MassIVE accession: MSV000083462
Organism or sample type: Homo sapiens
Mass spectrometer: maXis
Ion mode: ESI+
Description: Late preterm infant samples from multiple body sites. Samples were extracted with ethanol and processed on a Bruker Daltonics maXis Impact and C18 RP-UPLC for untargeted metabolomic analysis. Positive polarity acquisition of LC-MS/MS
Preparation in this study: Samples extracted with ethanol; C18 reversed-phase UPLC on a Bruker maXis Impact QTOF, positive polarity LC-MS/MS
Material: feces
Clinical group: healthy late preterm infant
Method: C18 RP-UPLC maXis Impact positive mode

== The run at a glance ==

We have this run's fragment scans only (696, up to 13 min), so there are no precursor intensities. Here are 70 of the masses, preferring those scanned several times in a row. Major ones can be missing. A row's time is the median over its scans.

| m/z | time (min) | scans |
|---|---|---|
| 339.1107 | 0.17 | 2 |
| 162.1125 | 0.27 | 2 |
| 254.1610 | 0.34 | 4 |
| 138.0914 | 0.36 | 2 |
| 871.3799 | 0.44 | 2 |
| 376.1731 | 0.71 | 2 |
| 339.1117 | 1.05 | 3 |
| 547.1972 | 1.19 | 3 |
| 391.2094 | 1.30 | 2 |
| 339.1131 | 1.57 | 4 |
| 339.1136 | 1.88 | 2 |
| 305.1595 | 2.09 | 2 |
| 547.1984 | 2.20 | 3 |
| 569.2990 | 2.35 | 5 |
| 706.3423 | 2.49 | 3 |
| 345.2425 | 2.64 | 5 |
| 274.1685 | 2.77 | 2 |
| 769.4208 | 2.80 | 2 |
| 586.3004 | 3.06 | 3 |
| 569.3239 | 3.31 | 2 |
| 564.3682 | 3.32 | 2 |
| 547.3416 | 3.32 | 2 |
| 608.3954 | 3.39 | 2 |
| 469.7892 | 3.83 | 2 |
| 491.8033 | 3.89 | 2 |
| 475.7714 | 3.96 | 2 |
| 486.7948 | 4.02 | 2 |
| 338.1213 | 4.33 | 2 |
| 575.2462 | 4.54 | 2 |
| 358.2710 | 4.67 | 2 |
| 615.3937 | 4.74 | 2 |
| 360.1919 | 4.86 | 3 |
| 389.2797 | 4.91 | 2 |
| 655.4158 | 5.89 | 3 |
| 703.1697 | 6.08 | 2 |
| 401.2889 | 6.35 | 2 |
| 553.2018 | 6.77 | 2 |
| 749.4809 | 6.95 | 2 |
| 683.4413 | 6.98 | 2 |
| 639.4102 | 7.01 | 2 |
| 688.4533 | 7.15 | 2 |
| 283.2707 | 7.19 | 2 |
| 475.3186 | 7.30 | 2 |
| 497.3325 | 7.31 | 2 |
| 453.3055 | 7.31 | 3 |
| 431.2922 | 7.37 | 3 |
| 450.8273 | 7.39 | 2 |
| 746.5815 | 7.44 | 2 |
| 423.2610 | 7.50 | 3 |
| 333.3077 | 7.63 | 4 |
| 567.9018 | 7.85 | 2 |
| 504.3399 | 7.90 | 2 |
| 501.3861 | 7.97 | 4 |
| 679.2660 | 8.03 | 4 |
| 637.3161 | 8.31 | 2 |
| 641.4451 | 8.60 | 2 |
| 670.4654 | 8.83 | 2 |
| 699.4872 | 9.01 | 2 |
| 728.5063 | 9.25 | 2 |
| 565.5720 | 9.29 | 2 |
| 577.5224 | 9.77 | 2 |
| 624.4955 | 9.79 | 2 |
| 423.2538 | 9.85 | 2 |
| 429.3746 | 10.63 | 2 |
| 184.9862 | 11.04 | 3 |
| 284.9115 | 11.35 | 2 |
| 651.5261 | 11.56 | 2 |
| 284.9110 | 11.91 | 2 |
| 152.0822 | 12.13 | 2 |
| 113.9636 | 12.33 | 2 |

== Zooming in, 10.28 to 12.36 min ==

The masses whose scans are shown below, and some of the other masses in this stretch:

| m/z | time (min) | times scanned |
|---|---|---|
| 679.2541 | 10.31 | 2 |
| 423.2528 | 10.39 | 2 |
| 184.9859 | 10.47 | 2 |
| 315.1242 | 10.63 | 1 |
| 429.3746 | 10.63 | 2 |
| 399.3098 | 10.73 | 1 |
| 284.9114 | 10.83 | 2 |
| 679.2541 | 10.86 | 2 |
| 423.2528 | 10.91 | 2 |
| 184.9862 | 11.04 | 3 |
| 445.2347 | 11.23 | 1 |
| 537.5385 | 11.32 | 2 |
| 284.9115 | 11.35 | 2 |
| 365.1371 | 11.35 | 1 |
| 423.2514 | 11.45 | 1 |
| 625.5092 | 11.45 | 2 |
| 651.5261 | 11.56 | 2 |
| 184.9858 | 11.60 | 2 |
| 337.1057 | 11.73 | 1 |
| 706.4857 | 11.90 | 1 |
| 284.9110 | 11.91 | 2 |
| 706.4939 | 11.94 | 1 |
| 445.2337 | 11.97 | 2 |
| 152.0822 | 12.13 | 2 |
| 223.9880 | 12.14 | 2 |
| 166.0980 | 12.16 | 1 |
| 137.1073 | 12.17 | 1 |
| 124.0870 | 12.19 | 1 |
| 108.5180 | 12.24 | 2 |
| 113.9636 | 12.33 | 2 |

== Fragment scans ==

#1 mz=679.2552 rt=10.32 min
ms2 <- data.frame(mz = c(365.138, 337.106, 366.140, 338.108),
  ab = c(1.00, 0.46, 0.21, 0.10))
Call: Candidate ion formulas, none certain: C40H39O10+ 0.20. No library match.

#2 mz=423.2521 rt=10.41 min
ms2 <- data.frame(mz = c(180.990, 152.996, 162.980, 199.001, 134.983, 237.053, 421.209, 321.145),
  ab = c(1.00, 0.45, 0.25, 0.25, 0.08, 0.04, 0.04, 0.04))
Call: C20H40O7P+; most likely C20H39O7P as [M+H]+. No structure assigned. A better scan would help confirm this. Estimated probability 0.84.
Possible structures for C20H39O7P [M+H]+ (probability):
dibutyl 2-dibutoxyphosphorylbutanedioate, CCCCOC(=O)CC(C(=O)OCCCC)P(=O)(OCCCC)OCCCC (0.30)
(1,4-dioctoxy-1,4-dioxobutan-2-yl)phosphonic acid, CCCCCCCCOC(=O)CC(C(=O)OCCCCCCCC)P(=O)(O)O (0.11)
none of these (0.59)
Peak assignments:
134.983 C3H4O4P+
152.996 C3H6O5P+
162.980 C4H4O5P+
180.990 C4H6O6P+
237.053 C8H14O6P+ (loss of C12H26O)
321.145 C14H26O6P+ (loss of C6H14O)

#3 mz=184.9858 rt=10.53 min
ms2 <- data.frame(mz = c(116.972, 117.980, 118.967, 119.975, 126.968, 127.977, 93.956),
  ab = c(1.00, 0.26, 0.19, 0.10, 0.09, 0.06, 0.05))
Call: Likely inorganic or metal-containing ion. Estimated probability 0.80.

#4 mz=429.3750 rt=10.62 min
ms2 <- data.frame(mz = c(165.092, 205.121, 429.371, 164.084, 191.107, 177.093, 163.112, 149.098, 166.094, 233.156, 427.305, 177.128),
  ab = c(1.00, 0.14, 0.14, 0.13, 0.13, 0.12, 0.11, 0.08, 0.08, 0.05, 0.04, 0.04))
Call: C29H49O2+; most likely C29H48O2 as [M+H]+. No structure assigned. Estimated probability 0.73.
Peak assignments:
149.098 C10H13O+
163.112 C11H15O+
165.092 C10H13O2+
177.093 C11H13O2+
177.128 C12H17O+
191.107 C12H15O2+
205.121 C13H17O2+
233.156 C15H21O2+ (loss of C14H28)
429.371 precursor

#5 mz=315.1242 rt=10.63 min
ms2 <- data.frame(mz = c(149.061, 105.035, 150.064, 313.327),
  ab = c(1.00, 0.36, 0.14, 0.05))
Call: Likely Diethylene glycol dibenzoate, O=C(OCCOCCOC(=O)c1ccccc1)c1ccccc1 or a close isomer (C18H18O5, [M+H]+). Estimated probability 0.89.
Possible structures for C18H18O5 [M+H]+ (probability):
Diethylene glycol dibenzoate, O=C(OCCOCCOC(=O)c1ccccc1)c1ccccc1 (0.45)
none of these (0.55)
Peak assignments:
105.035 C7H5O+
149.061 C9H9O2+ (loss of C9H10O3)

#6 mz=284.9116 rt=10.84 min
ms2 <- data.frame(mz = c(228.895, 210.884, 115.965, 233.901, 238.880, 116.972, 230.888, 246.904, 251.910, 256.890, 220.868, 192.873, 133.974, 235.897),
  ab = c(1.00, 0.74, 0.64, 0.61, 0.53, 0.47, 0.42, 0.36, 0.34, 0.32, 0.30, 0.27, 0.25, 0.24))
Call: Likely inorganic or metal-containing ion. Estimated probability 0.80.

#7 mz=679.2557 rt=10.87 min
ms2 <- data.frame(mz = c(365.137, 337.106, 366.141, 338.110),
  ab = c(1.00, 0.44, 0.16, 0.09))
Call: Candidate ion formulas, none certain: C33H43O15+ 0.14. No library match.

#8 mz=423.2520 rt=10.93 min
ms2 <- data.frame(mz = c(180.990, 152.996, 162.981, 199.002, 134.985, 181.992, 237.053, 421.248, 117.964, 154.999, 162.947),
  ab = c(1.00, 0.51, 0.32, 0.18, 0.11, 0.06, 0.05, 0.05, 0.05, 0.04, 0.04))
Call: [M+H]+ of C20H39O7P; best candidate, uncertain: dibutyl 2-dibutoxyphosphorylbutanedioate, CCCCOC(=O)CC(C(=O)OCCCC)P(=O)(OCCCC)OCCCC. A better scan would help confirm this. Estimated probability 0.55.
Possible structures for C20H39O7P [M+H]+ (probability):
dibutyl 2-dibutoxyphosphorylbutanedioate, CCCCOC(=O)CC(C(=O)OCCCC)P(=O)(OCCCC)OCCCC (0.55)
none of these (0.45)
Peak assignments:
134.985 C3H4O4P+
152.996 C3H6O5P+
162.981 C4H4O5P+
180.990 C4H6O6P+
237.053 C8H14O6P+ (loss of C12H26O)

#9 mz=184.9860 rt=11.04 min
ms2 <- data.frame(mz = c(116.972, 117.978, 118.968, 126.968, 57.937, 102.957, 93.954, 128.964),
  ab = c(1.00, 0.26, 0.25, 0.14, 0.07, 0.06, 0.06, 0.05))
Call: Likely inorganic or metal-containing ion. Estimated probability 0.80.

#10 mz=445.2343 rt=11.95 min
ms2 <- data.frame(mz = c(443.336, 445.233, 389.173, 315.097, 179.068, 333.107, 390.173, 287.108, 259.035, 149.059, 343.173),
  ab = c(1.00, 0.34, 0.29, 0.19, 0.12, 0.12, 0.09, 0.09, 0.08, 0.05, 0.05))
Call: Best ion formula, uncertain: C20H39NaO7P+.

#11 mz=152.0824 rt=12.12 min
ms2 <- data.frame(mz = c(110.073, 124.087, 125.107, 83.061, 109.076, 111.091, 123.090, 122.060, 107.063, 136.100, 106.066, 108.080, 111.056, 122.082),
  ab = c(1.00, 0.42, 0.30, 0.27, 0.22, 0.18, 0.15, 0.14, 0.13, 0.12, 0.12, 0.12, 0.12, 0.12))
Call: C7H10N3O+; most likely C7H9N3O as [M+H]+. No structure assigned.

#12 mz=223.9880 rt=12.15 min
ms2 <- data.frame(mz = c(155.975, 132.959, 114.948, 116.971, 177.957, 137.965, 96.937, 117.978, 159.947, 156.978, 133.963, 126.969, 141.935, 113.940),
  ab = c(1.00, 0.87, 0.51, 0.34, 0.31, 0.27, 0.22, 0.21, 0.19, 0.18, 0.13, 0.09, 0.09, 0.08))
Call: Likely inorganic or metal-containing ion. Estimated probability 0.80.

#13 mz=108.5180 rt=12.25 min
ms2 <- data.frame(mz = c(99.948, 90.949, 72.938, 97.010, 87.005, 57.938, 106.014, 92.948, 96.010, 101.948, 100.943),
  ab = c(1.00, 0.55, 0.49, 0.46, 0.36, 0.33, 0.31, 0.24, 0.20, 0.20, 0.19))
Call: Likely inorganic or metal-containing ion. A better scan would help confirm this. Estimated probability 0.78.

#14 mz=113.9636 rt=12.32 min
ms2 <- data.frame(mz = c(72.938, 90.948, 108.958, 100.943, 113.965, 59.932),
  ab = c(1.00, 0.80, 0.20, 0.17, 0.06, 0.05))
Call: Likely inorganic or metal-containing ion. Estimated probability 0.80.

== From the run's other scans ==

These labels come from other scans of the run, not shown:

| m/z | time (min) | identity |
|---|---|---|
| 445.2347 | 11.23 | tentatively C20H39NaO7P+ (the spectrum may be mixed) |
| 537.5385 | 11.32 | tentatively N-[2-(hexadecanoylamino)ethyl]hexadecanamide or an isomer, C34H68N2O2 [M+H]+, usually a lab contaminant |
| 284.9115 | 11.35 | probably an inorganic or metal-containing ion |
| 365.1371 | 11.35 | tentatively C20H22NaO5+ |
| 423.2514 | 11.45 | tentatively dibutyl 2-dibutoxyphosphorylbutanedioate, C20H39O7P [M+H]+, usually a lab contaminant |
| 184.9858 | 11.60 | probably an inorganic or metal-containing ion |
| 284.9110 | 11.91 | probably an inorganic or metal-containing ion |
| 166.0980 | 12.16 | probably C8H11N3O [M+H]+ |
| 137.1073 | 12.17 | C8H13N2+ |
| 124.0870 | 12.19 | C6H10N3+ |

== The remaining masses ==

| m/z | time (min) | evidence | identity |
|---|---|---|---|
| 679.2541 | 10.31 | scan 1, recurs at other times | unassigned (perhaps background, or a peak's tail) |
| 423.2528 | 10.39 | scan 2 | probably C20H39O7P [M+H]+ |
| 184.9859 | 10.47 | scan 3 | probably an inorganic or metal-containing ion |
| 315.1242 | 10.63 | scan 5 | likely Diethylene glycol dibenzoate or an isomer, C18H18O5 [M+H]+, usually a lab contaminant |
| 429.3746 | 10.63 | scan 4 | probably C29H48O2 [M+H]+ |
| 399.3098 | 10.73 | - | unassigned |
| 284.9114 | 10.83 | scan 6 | probably an inorganic or metal-containing ion |
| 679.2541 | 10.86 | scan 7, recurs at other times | unassigned (perhaps background, or a peak's tail) |
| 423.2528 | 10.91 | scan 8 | tentatively dibutyl 2-dibutoxyphosphorylbutanedioate, C20H39O7P [M+H]+, usually a lab contaminant |
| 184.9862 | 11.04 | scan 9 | probably an inorganic or metal-containing ion |
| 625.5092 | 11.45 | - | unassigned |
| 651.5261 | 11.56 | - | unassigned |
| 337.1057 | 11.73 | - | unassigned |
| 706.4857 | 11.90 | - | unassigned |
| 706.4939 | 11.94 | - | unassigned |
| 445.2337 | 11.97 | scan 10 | tentatively C20H39NaO7P+ |
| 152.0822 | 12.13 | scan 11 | probably C7H9N3O [M+H]+ |
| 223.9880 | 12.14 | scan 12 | probably an inorganic or metal-containing ion |
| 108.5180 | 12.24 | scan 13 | probably an inorganic or metal-containing ion |
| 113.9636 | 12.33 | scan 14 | probably an inorganic or metal-containing ion |